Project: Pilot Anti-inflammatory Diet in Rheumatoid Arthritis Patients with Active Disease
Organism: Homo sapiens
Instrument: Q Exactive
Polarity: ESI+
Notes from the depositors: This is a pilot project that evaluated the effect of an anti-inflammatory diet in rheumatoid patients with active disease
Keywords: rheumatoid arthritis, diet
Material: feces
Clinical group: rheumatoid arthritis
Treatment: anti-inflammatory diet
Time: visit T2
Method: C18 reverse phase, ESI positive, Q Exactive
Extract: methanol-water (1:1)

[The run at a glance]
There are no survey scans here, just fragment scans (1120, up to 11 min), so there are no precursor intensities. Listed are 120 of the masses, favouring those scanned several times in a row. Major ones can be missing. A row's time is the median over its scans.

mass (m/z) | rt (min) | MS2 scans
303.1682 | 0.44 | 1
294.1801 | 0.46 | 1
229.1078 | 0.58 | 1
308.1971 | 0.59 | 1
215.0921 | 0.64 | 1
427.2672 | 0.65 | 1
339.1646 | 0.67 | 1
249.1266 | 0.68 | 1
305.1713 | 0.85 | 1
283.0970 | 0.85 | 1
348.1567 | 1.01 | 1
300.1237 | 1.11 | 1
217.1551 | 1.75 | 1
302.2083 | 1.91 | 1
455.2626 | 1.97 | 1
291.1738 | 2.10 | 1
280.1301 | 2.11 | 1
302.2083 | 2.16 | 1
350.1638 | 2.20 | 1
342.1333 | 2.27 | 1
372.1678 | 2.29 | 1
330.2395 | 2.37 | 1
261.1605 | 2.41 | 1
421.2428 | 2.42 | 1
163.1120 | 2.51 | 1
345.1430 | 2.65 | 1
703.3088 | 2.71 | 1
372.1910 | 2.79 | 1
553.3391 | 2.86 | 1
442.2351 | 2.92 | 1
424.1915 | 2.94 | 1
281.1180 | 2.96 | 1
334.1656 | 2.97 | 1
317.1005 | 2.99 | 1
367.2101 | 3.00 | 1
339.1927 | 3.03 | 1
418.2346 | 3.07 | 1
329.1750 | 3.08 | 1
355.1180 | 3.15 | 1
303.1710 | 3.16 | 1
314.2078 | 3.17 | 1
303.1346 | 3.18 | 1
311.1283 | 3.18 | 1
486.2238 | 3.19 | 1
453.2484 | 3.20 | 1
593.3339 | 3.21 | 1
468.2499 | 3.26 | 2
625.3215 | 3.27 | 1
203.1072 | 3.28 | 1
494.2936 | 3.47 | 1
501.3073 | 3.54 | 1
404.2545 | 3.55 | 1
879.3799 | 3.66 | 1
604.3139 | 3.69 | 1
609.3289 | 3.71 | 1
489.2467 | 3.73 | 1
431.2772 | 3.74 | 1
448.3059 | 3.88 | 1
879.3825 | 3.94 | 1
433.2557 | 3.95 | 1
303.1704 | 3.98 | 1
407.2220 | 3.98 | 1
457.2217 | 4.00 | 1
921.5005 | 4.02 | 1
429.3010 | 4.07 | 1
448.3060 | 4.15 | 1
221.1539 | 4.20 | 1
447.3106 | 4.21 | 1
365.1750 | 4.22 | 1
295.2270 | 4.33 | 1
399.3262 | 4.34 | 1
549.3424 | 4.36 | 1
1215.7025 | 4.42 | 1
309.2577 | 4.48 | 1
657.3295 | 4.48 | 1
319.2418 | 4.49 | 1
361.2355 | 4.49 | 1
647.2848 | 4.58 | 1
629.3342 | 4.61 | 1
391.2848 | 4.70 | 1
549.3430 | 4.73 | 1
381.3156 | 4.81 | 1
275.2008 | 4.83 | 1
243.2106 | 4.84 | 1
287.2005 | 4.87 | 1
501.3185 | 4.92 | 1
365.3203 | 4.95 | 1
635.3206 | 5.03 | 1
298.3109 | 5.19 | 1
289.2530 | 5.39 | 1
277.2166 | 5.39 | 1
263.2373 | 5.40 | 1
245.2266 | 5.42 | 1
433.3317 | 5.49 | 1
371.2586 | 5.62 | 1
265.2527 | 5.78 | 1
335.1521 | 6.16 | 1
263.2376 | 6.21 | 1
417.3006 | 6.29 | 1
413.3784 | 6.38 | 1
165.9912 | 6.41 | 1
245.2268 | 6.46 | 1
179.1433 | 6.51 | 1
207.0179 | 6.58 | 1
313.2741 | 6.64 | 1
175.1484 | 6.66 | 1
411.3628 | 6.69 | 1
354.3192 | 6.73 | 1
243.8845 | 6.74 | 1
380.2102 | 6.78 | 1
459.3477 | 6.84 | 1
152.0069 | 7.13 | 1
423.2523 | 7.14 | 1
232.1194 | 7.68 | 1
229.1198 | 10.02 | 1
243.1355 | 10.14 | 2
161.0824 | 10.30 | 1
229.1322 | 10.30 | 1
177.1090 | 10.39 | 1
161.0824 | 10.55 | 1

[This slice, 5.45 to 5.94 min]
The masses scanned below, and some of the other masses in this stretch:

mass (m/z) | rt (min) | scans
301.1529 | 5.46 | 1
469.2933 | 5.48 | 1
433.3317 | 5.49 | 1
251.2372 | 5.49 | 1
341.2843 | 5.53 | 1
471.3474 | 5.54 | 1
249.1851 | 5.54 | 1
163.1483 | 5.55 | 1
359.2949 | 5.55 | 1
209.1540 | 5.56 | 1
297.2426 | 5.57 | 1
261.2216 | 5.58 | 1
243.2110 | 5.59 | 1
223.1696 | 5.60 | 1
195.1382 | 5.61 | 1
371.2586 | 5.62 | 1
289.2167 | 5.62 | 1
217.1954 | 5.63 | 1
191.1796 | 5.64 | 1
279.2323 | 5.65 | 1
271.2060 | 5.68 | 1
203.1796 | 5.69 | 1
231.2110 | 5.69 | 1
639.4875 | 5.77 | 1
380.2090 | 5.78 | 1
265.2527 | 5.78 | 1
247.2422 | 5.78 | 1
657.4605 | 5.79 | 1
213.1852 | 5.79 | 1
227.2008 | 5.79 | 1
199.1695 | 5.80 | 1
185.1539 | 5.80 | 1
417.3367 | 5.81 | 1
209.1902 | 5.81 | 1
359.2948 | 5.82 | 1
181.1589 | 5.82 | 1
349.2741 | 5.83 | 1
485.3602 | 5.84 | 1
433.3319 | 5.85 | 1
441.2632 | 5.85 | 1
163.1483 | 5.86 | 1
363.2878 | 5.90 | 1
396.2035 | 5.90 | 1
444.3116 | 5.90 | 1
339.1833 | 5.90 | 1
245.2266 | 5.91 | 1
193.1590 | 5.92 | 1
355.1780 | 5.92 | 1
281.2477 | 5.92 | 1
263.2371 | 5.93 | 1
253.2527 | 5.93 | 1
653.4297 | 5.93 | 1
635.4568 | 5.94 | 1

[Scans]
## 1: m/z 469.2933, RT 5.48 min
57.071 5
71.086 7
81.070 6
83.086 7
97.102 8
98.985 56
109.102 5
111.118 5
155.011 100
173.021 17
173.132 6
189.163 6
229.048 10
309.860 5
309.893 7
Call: [M+H]+ of LPG O-16:1, C22H45O8P. Confidence 0.90.
Fragment ions: 57.071 C4H9+; 71.086 C5H11+; 81.070 C6H9+; 83.086 C6H11+; 97.102 C7H13+; 98.985 H4O4P+; 109.102 C8H13+; 111.118 C8H15+; 155.011 C3H8O5P+; 173.021 C3H10O6P+; 229.048 C6H14O7P+

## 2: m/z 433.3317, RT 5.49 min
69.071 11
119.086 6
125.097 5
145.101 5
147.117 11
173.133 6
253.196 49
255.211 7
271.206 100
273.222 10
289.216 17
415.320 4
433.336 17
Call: The ion is C27H45O4+. Confidence 1.00. Likely class: Prenol lipids.
Fragment ions: 69.071 C5H9+; 119.086 C9H11+; 125.097 C8H13O+; 145.101 C11H13+; 147.117 C11H15+; 173.133 C13H17+; 255.211 C19H27+; 271.206 C19H27O+; 273.222 C19H29O+; 289.216 C19H29O2+; 415.320 C27H43O3+ loss of H2O; 433.336 precursor

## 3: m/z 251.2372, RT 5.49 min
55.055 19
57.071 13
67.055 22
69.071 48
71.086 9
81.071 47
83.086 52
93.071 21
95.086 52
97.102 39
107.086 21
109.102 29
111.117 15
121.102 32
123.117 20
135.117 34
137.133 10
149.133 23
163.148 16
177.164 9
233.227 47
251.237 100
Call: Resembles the [M+H-H2O]+ spectrum of FA 18:1 (m/z 265.2526); the precursor differs by -CH2. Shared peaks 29, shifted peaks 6. Ion formula C17H31O+.
Fragment ions: 55.055 C4H7+; 57.071 C4H9+; 67.055 C5H7+; 69.071 C5H9+; 71.086 C5H11+; 81.071 C6H9+; 83.086 C6H11+; 93.071 C7H9+; 95.086 C7H11+; 97.102 C7H13+; 107.086 C8H11+; 109.102 C8H13+; 111.117 C8H15+; 121.102 C9H13+; 123.117 C9H15+; 135.117 C10H15+; 137.133 C10H17+; 149.133 C11H17+; 163.148 C12H19+ loss of C5H12O; 177.164 C13H21+ loss of C4H10O; 233.227 C17H29+ loss of H2O; 251.237 precursor

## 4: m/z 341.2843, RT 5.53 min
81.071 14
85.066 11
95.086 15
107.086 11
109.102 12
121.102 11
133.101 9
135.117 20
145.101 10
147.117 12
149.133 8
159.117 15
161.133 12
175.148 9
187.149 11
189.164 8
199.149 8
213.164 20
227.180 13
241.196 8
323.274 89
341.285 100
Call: The ion is C24H37O+. Confidence 1.00.
Fragment ions: 81.071 C6H9+; 85.066 C5H9O+; 95.086 C7H11+; 107.086 C8H11+; 109.102 C8H13+; 121.102 C9H13+; 133.101 C10H13+; 135.117 C10H15+; 145.101 C11H13+; 147.117 C11H15+; 149.133 C11H17+; 159.117 C12H15+; 161.133 C12H17+; 175.148 C13H19+; 187.149 C14H19+; 189.164 C14H21+; 199.149 C15H19+; 213.164 C16H21+; 227.180 C17H23+; 241.196 C18H25+; 323.274 C24H35+ loss of H2O; 341.285 precursor
Structure candidates, most likely first: CC(CCC=O)C1CCC2C3CCC4CC(O)CCC4(C)C3=CCC12C as [M+H-H2O]+: 4%; CC(=O)CCCC1CCC2C3CC=C4CC(O)CCC4(C)C3CCC12C as [M+H-H2O]+: 3%; Lithocholic acid, CC(CCC(=O)O)C1CCC2C3CCC4CC(O)CCC4(C)C3CCC12C as [M+H-2H2O]+: 3%; other: 90%

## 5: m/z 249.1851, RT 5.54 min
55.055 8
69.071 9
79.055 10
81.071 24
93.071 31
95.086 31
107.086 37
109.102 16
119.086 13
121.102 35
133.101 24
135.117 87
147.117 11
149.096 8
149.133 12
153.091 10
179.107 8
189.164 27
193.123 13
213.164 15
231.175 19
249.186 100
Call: The ion is C16H25O2+. Confidence 1.00.
Fragment ions: 55.055 C4H7+; 69.071 C5H9+; 79.055 C6H7+; 81.071 C6H9+; 93.071 C7H9+; 95.086 C7H11+; 107.086 C8H11+; 109.102 C8H13+; 119.086 C9H11+; 121.102 C9H13+; 133.101 C10H13+; 135.117 C10H15+; 147.117 C11H15+; 149.096 C10H13O+; 149.133 C11H17+; 153.091 C9H13O2+ loss of C7H12; 179.107 C11H15O2+ loss of C5H10; 189.164 C14H21+ loss of C2H4O2; 193.123 C12H17O2+ loss of C4H8; 213.164 C16H21+ loss of 2 H2O; 231.175 C16H23O+ loss of H2O; 249.186 precursor

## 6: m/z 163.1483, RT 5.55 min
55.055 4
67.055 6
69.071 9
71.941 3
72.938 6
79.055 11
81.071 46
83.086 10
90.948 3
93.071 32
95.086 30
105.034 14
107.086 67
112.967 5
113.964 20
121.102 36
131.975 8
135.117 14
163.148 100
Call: The ion is C12H19+. Confidence 0.99.
Fragment ions: 55.055 C4H7+; 67.055 C5H7+ loss of C7H12; 69.071 C5H9+ loss of C7H10; 79.055 C6H7+ loss of C6H12; 81.071 C6H9+ loss of C6H10; 83.086 C6H11+ loss of C6H8; 93.071 C7H9+ loss of C5H10; 95.086 C7H11+ loss of C5H8; 107.086 C8H11+ loss of C4H8; 121.102 C9H13+ loss of C3H6; 135.117 C10H15+ loss of C2H4; 163.148 precursor

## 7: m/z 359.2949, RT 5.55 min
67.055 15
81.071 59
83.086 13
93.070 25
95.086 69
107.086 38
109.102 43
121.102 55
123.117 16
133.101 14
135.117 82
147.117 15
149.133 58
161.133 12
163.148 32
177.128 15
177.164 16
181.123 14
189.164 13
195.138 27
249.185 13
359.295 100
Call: Level 2: Lithocholic acid | C24H40O3 | [M+H-H2O]+ | C(=O)(O)CCC(C)C1CCC2C3CCC4CC(O)CCC4(C)C3CCC12C No standard was run, so an isomer is possible. (Lipids and lipid-like molecules > Steroids and steroid derivatives).
Fragment ions: 67.055 C5H7+; 81.071 C6H9+; 83.086 C6H11+; 93.070 C7H9+; 95.086 C7H11+; 107.086 C8H11+; 109.102 C8H13+; 121.102 C9H13+; 123.117 C9H15+; 133.101 C10H13+; 135.117 C10H15+; 147.117 C11H15+; 149.133 C11H17+; 161.133 C12H17+; 163.148 C12H19+; 177.128 C12H17O+; 177.164 C13H21+; 181.123 C11H17O2+; 189.164 C14H21+; 195.138 C12H19O2+; 249.185 C16H25O2+; 359.295 precursor

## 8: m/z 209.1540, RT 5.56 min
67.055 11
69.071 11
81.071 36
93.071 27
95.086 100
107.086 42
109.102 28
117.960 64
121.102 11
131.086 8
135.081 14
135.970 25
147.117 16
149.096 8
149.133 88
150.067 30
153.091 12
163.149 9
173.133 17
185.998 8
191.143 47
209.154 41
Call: The ion is C13H21O2+. Confidence 1.00.
Fragment ions: 67.055 C5H7+; 69.071 C5H9+; 81.071 C6H9+; 93.071 C7H9+; 95.086 C7H11+; 107.086 C8H11+; 109.102 C8H13+; 121.102 C9H13+ loss of C4H8O2; 131.086 C10H11+; 135.081 C9H11O+ loss of C4H10O; 147.117 C11H15+ loss of C2H6O2; 149.096 C10H13O+ loss of C3H8O; 149.133 C11H17+ loss of C2H4O2; 153.091 C9H13O2+ loss of C4H8; 163.149 C12H19+ loss of CH2O2; 173.133 C13H17+ loss of 2 H2O; 191.143 C13H19O+ loss of H2O; 209.154 precursor

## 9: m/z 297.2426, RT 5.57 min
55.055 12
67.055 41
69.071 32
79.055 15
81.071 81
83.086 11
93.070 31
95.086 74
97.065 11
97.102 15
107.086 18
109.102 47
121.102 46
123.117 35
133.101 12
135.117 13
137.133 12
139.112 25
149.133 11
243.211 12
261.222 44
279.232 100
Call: A weak lead: FA 18:1;O2, C18H34O4, [M+H-H2O]+. Confidence 0.55.
Fragment ions: 55.055 C4H7+; 67.055 C5H7+; 69.071 C5H9+; 79.055 C6H7+; 81.071 C6H9+; 83.086 C6H11+; 93.070 C7H9+; 95.086 C7H11+; 97.065 C6H9O+; 97.102 C7H13+; 107.086 C8H11+; 109.102 C8H13+; 121.102 C9H13+; 123.117 C9H15+; 133.101 C10H13+; 135.117 C10H15+; 137.133 C10H17+; 139.112 C9H15O+; 149.133 C11H17+; 243.211 C18H27+ loss of 3 H2O; 261.222 C18H29O+ loss of 2 H2O; 279.232 C18H31O2+ loss of H2O

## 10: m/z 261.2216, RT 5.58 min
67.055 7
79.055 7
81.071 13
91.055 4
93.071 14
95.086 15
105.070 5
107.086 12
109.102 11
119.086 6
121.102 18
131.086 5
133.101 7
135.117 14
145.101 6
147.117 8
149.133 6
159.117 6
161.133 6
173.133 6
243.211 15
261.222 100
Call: The ion is C18H29O+. Confidence 1.00. Likely class: Fatty Acyls.
Fragment ions: 67.055 C5H7+; 79.055 C6H7+; 81.071 C6H9+; 91.055 C7H7+; 93.071 C7H9+; 95.086 C7H11+; 105.070 C8H9+; 107.086 C8H11+; 109.102 C8H13+; 119.086 C9H11+; 121.102 C9H13+; 131.086 C10H11+; 133.101 C10H13+; 135.117 C10H15+; 145.101 C11H13+; 147.117 C11H15+; 149.133 C11H17+; 159.117 C12H15+; 161.133 C12H17+; 173.133 C13H17+ loss of C5H12O; 243.211 C18H27+ loss of H2O; 261.222 precursor

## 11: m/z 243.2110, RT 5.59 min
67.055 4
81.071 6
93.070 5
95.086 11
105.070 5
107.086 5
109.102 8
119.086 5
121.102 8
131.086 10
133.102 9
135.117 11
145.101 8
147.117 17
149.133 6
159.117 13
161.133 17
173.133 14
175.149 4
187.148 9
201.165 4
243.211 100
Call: The ion is C18H27+. Confidence 1.00.
Fragment ions: 67.055 C5H7+; 81.071 C6H9+; 93.070 C7H9+; 95.086 C7H11+; 105.070 C8H9+; 107.086 C8H11+; 109.102 C8H13+; 119.086 C9H11+; 121.102 C9H13+; 131.086 C10H11+; 133.102 C10H13+; 135.117 C10H15+; 145.101 C11H13+ loss of C7H14; 147.117 C11H15+ loss of C7H12; 149.133 C11H17+ loss of C7H10; 159.117 C12H15+ loss of C6H12; 161.133 C12H17+ loss of C6H10; 173.133 C13H17+ loss of C5H10; 175.149 C13H19+ loss of C5H8; 187.148 C14H19+ loss of C4H8; 201.165 C15H21+ loss of C3H6; 243.211 precursor

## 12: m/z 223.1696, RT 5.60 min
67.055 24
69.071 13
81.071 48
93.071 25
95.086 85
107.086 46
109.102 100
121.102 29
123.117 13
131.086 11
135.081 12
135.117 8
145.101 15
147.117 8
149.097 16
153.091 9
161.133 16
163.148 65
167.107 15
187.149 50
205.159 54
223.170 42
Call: The ion is C14H23O2+. Confidence 1.00.
Fragment ions: 67.055 C5H7+; 69.071 C5H9+; 81.071 C6H9+; 93.071 C7H9+; 95.086 C7H11+; 107.086 C8H11+; 109.102 C8H13+; 121.102 C9H13+; 123.117 C9H15+; 135.081 C9H11O+ loss of C5H12O; 135.117 C10H15+ loss of C4H8O2; 145.101 C11H13+; 147.117 C11H15+ loss of C3H8O2; 149.097 C10H13O+ loss of C4H10O; 153.091 C9H13O2+ loss of C5H10; 161.133 C12H17+ loss of C2H6O2; 163.148 C12H19+ loss of C2H4O2; 167.107 C10H15O2+ loss of C4H8; 187.149 C14H19+ loss of 2 H2O; 205.159 C14H21O+ loss of H2O; 223.170 precursor

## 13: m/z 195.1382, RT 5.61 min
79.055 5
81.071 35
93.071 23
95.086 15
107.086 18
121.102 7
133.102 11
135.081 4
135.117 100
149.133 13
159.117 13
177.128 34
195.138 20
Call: The ion is C12H19O2+. Confidence 1.00.
Fragment ions: 79.055 C6H7+; 81.071 C6H9+; 93.071 C7H9+; 95.086 C7H11+; 107.086 C8H11+ loss of C4H8O2; 121.102 C9H13+ loss of C3H6O2; 133.102 C10H13+ loss of C2H6O2; 135.081 C9H11O+ loss of C3H8O; 135.117 C10H15+ loss of C2H4O2; 149.133 C11H17+ loss of CH2O2; 159.117 C12H15+ loss of 2 H2O; 177.128 C12H17O+ loss of H2O; 195.138 precursor

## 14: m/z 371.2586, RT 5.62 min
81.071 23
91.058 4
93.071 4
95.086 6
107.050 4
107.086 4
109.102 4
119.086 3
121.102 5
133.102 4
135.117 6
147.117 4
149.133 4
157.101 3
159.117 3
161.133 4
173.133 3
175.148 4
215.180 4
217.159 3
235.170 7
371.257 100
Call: Ion C24H35O3+, likely [M+H]+ of C24H34O3; structure open. Confidence 0.74.
Fragment ions: 81.071 C6H9+; 93.071 C7H9+; 95.086 C7H11+; 107.050 C7H7O+; 107.086 C8H11+; 109.102 C8H13+; 119.086 C9H11+; 121.102 C9H13+; 133.102 C10H13+; 135.117 C10H15+; 147.117 C11H15+; 149.133 C11H17+; 157.101 C12H13+; 159.117 C12H15+; 161.133 C12H17+; 173.133 C13H17+; 175.148 C13H19+; 215.180 C16H23+; 217.159 C15H21O+; 235.170 C15H23O2+; 371.257 precursor
Structure candidates for C24H34O3 [M+H]+, most likely first: CC(CCC(=O)O)C1CCC2C3C(=O)C=C4C=CCCC4(C)C3CCC12C (in silico): 11%; CC12CCC(O)CC1=CC(=O)C1C2CCC2(C)C1CC(O)C2C1=CCCC1: 10%; CC(CCC(=O)O)C1CCC2C3=CC=C4CC(=O)CCC4(C)C3CCC21C: 6%; other: 73%

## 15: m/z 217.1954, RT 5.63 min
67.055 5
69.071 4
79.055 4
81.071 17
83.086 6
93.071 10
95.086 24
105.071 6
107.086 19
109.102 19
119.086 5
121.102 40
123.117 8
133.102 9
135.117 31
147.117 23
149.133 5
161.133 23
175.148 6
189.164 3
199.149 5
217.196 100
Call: The ion is C16H25+. Confidence 1.00.
Fragment ions: 67.055 C5H7+; 69.071 C5H9+; 79.055 C6H7+; 81.071 C6H9+; 83.086 C6H11+; 93.071 C7H9+; 95.086 C7H11+; 105.071 C8H9+; 107.086 C8H11+; 109.102 C8H13+; 119.086 C9H11+ loss of C7H14; 121.102 C9H13+ loss of C7H12; 123.117 C9H15+ loss of C7H10; 133.102 C10H13+ loss of C6H12; 135.117 C10H15+ loss of C6H10; 147.117 C11H15+ loss of C5H10; 149.133 C11H17+ loss of C5H8; 161.133 C12H17+ loss of C4H8; 175.148 C13H19+ loss of C3H6; 189.164 C14H21+ loss of C2H4; 217.196 precursor

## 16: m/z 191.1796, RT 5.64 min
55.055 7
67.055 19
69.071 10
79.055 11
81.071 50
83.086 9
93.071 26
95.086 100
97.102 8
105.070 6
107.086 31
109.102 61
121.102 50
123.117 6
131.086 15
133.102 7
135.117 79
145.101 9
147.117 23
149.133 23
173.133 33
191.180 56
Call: The ion is C14H23+. Confidence 1.00.
Fragment ions: 55.055 C4H7+; 67.055 C5H7+; 69.071 C5H9+; 79.055 C6H7+; 81.071 C6H9+; 83.086 C6H11+; 93.071 C7H9+ loss of C7H14; 95.086 C7H11+ loss of C7H12; 97.102 C7H13+ loss of C7H10; 105.070 C8H9+ loss of C6H14; 107.086 C8H11+ loss of C6H12; 109.102 C8H13+ loss of C6H10; 121.102 C9H13+ loss of C5H10; 123.117 C9H15+ loss of C5H8; 133.102 C10H13+ loss of C4H10; 135.117 C10H15+ loss of C4H8; 147.117 C11H15+ loss of C3H8; 149.133 C11H17+ loss of C3H6; 191.180 precursor

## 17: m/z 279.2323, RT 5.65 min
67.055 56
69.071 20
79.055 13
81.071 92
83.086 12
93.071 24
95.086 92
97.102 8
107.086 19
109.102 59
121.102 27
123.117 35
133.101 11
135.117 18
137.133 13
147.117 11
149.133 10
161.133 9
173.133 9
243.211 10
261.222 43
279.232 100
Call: Appears at about the same time as scan 9, and the two masses fit one molecule, C18H34O4, as [M+H-H2O]+ there and [M+H-2H2O]+ here. That would make the ion C18H31O2+.
Fragment ions: 67.055 C5H7+; 69.071 C5H9+; 79.055 C6H7+; 81.071 C6H9+; 83.086 C6H11+; 93.071 C7H9+; 95.086 C7H11+; 97.102 C7H13+; 107.086 C8H11+; 109.102 C8H13+; 121.102 C9H13+; 123.117 C9H15+; 133.101 C10H13+; 135.117 C10H15+; 137.133 C10H17+; 147.117 C11H15+; 149.133 C11H17+; 161.133 C12H17+; 243.211 C18H27+ loss of 2 H2O; 261.222 C18H29O+ loss of H2O; 279.232 precursor

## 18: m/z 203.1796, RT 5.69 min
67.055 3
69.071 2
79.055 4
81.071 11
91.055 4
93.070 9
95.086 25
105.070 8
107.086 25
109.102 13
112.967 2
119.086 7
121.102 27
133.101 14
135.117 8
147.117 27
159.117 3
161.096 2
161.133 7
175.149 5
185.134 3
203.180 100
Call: The ion is C15H23+. Confidence 1.00.
Fragment ions: 67.055 C5H7+; 69.071 C5H9+; 79.055 C6H7+; 81.071 C6H9+; 91.055 C7H7+; 93.070 C7H9+; 95.086 C7H11+; 105.070 C8H9+ loss of C7H14; 107.086 C8H11+ loss of C7H12; 109.102 C8H13+ loss of C7H10; 119.086 C9H11+ loss of C6H12; 121.102 C9H13+ loss of C6H10; 133.101 C10H13+ loss of C5H10; 135.117 C10H15+ loss of C5H8; 147.117 C11H15+ loss of C4H8; 159.117 C12H15+ loss of C3H8; 161.133 C12H17+ loss of C3H6; 175.149 C13H19+ loss of C2H4; 203.180 precursor

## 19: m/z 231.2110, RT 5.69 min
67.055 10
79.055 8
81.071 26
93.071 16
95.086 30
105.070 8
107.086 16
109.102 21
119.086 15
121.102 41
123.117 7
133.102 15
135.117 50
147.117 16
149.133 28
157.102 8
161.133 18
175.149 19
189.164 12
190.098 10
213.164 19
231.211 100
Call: The ion is C17H27+. Confidence 1.00.
Fragment ions: 67.055 C5H7+; 79.055 C6H7+; 81.071 C6H9+; 93.071 C7H9+; 95.086 C7H11+; 105.070 C8H9+; 107.086 C8H11+; 109.102 C8H13+; 119.086 C9H11+; 121.102 C9H13+; 123.117 C9H15+; 133.102 C10H13+ loss of C7H14; 135.117 C10H15+ loss of C7H12; 147.117 C11H15+ loss of C6H12; 149.133 C11H17+ loss of C6H10; 161.133 C12H17+ loss of C5H10; 175.149 C13H19+ loss of C4H8; 189.164 C14H21+ loss of C3H6; 231.211 precursor
Structure candidates for C17H28O [M+H-H2O]+, most likely first: OC1(C2CCC3CCCCC3C2)C2CCCCC21: 11%; 8-(cyclohepten-1-yl)spiro[4.5]decan-8-ol, OC1(C2=CCCCCC2)CCC2(CCCC2)CC1: 5%; di(cycloocten-1-yl)methanol, OC(C1=CCCCCCC1)C1=CCCCCCC1: 4%; other: 80%

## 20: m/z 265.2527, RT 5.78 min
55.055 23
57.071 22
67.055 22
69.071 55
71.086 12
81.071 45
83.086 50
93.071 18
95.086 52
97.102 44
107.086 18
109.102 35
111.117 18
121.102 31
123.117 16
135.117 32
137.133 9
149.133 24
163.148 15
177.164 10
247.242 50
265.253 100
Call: The ion is C18H33O+. Confidence 1.00. Likely class: Fatty Acyls.
Fragment ions: 55.055 C4H7+; 57.071 C4H9+; 67.055 C5H7+; 69.071 C5H9+; 71.086 C5H11+; 81.071 C6H9+; 83.086 C6H11+; 93.071 C7H9+; 95.086 C7H11+; 97.102 C7H13+; 107.086 C8H11+; 109.102 C8H13+; 111.117 C8H15+; 121.102 C9H13+; 123.117 C9H15+; 135.117 C10H15+; 137.133 C10H17+; 149.133 C11H17+; 163.148 C12H19+; 177.164 C13H21+ loss of C5H12O; 247.242 C18H31+ loss of H2O; 265.253 precursor

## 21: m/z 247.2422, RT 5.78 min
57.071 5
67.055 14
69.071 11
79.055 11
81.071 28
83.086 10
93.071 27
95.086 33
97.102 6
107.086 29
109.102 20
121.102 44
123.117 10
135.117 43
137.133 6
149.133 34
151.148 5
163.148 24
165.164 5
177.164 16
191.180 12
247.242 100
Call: The ion is C18H31+. Confidence 1.00.
Fragment ions: 57.071 C4H9+; 67.055 C5H7+; 69.071 C5H9+; 79.055 C6H7+; 81.071 C6H9+; 83.086 C6H11+; 93.071 C7H9+; 95.086 C7H11+; 97.102 C7H13+; 107.086 C8H11+; 109.102 C8H13+; 121.102 C9H13+; 123.117 C9H15+; 135.117 C10H15+; 137.133 C10H17+; 149.133 C11H17+ loss of C7H14; 151.148 C11H19+ loss of C7H12; 163.148 C12H19+ loss of C6H12; 165.164 C12H21+ loss of C6H10; 177.164 C13H21+ loss of C5H10; 191.180 C14H23+ loss of C4H8; 247.242 precursor

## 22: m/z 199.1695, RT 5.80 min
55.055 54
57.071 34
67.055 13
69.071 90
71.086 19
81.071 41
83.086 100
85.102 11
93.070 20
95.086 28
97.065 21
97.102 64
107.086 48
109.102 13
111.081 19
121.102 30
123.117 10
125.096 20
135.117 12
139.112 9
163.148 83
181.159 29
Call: The ion is C12H23O2+. Confidence 1.00.
Fragment ions: 55.055 C4H7+; 57.071 C4H9+; 67.055 C5H7+; 69.071 C5H9+; 71.086 C5H11+; 81.071 C6H9+; 83.086 C6H11+; 85.102 C6H13+; 93.070 C7H9+; 95.086 C7H11+; 97.065 C6H9O+; 97.102 C7H13+; 107.086 C8H11+; 109.102 C8H13+ loss of C4H10O2; 111.081 C7H11O+ loss of C5H12O; 121.102 C9H13+; 123.117 C9H15+ loss of C3H8O2; 125.096 C8H13O+ loss of C4H10O; 135.117 C10H15+; 139.112 C9H15O+ loss of C3H8O; 163.148 C12H19+ loss of 2 H2O; 181.159 C12H21O+ loss of H2O

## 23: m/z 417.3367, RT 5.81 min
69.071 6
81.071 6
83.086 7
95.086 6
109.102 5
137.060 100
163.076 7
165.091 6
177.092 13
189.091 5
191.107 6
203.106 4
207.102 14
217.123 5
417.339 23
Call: The ion is C27H45O3+. Confidence 0.99.
Fragment ions: 69.071 C5H9+; 81.071 C6H9+; 83.086 C6H11+; 95.086 C7H11+; 109.102 C8H13+; 137.060 C8H9O2+; 163.076 C10H11O2+; 165.091 C10H13O2+; 177.092 C11H13O2+; 189.091 C12H13O2+; 191.107 C12H15O2+; 207.102 C12H15O3+; 217.123 C14H17O2+; 417.339 precursor

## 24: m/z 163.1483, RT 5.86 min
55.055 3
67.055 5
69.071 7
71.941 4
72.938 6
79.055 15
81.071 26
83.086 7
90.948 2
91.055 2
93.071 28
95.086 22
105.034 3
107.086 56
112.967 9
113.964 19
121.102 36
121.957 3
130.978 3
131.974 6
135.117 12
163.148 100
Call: The ion is C12H19+. May be an in-source fragment. Confidence 0.99.
Fragment ions: 55.055 C4H7+; 67.055 C5H7+ loss of C7H12; 69.071 C5H9+ loss of C7H10; 79.055 C6H7+ loss of C6H12; 81.071 C6H9+ loss of C6H10; 83.086 C6H11+ loss of C6H8; 91.055 C7H7+ loss of C5H12; 93.071 C7H9+ loss of C5H10; 95.086 C7H11+ loss of C5H8; 107.086 C8H11+ loss of C4H8; 121.102 C9H13+ loss of C3H6; 135.117 C10H15+ loss of C2H4; 163.148 precursor

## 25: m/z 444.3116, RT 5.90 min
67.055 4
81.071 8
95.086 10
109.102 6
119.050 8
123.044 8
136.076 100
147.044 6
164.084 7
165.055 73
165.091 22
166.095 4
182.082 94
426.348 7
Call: A weak lead: FA 18:2 amide of tyrosine, C27H41NO4, [M+H]+. Confidence 0.59.
Fragment ions: 67.055 C5H7+; 81.071 C6H9+; 95.086 C7H11+; 109.102 C8H13+; 119.050 C8H7O+; 123.044 C7H7O2+; 136.076 C8H10NO+; 147.044 C9H7O2+; 165.055 C9H9O3+; 165.091 C10H13O2+; 182.082 C9H12NO3+

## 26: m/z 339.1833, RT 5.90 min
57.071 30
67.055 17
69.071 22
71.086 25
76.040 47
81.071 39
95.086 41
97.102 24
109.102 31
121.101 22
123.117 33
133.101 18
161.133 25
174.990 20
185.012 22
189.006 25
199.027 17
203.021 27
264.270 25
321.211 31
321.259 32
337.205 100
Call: Small ions: 161.133 C12H17+, 133.101 C10H13+, 123.117 C9H15+, 121.101 C9H13+, 109.102 C8H13+, 97.102 C7H13+, 95.086 C7H11+, 81.071 C6H9+, 76.040 C2H6NO2+, 71.086 C5H11+, 69.071 C5H9+, 67.055 C5H7+. No formula scored well. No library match.

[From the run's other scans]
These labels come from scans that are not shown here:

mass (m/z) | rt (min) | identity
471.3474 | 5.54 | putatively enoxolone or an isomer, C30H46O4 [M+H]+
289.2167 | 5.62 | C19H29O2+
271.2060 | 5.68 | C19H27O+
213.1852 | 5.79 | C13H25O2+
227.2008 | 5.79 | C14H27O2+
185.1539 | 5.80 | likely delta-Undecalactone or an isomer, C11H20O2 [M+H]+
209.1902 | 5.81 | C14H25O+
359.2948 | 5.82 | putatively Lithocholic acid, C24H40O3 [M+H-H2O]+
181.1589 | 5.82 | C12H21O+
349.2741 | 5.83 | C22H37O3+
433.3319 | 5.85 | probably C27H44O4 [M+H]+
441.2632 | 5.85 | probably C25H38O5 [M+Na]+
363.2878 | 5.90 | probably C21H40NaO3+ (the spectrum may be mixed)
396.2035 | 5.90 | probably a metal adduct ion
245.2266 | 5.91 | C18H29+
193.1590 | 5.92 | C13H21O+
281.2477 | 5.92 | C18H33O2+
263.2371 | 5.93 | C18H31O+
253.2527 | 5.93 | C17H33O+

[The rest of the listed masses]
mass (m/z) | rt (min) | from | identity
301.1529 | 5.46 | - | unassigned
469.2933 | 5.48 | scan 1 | LPG O-16:1, C22H45O8P [M+H]+
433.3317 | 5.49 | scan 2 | C27H45O4+
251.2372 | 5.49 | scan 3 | C17H31O+
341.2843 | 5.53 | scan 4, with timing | probably [M+H-2H2O]+ of the molecule that gives 359.2949 (putatively Lithocholic acid)
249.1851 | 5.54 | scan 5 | C16H25O2+
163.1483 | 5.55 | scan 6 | C12H19+
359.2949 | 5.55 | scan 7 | putatively Lithocholic acid, C24H40O3 [M+H-H2O]+
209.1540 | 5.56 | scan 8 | C13H21O2+
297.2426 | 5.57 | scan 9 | tentatively FA 18:1;O2, C18H34O4 [M+H-H2O]+
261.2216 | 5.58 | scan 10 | C18H29O+
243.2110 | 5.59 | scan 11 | C18H27+
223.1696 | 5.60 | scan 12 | C14H23O2+
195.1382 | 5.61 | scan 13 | C12H19O2+
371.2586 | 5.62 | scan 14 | probably C24H34O3 [M+H]+
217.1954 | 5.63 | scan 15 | C16H25+
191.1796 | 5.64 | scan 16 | C14H23+
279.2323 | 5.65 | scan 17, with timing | probably [M+H-2H2O]+ of the molecule that gives 297.2426 (tentatively FA 18:1;O2)
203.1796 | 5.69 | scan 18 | C15H23+
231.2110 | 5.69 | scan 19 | C17H27+
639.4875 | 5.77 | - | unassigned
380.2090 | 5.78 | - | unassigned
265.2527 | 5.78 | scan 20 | C18H33O+
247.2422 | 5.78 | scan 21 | C18H31+
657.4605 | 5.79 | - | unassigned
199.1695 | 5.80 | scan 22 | C12H23O2+
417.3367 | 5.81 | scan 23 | C27H45O3+
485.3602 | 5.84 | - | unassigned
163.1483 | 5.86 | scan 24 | C12H19+
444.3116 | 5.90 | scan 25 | tentatively FA 18:2 amide of tyrosine, C27H41NO4 [M+H]+
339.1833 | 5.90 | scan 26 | unassigned
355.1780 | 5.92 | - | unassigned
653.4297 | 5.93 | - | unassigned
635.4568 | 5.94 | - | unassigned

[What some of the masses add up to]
- At 5.55 min, 2 masses probably come from one molecule, putatively Lithocholic acid (C24H40O3): 359.2949 [M+H-H2O]+ and 341.2843 [M+H-2H2O]+.
- At 5.57 min, 2 masses probably come from one molecule, tentatively FA 18:1;O2 (C18H34O4): 297.2426 [M+H-H2O]+ and 279.2323 [M+H-2H2O]+.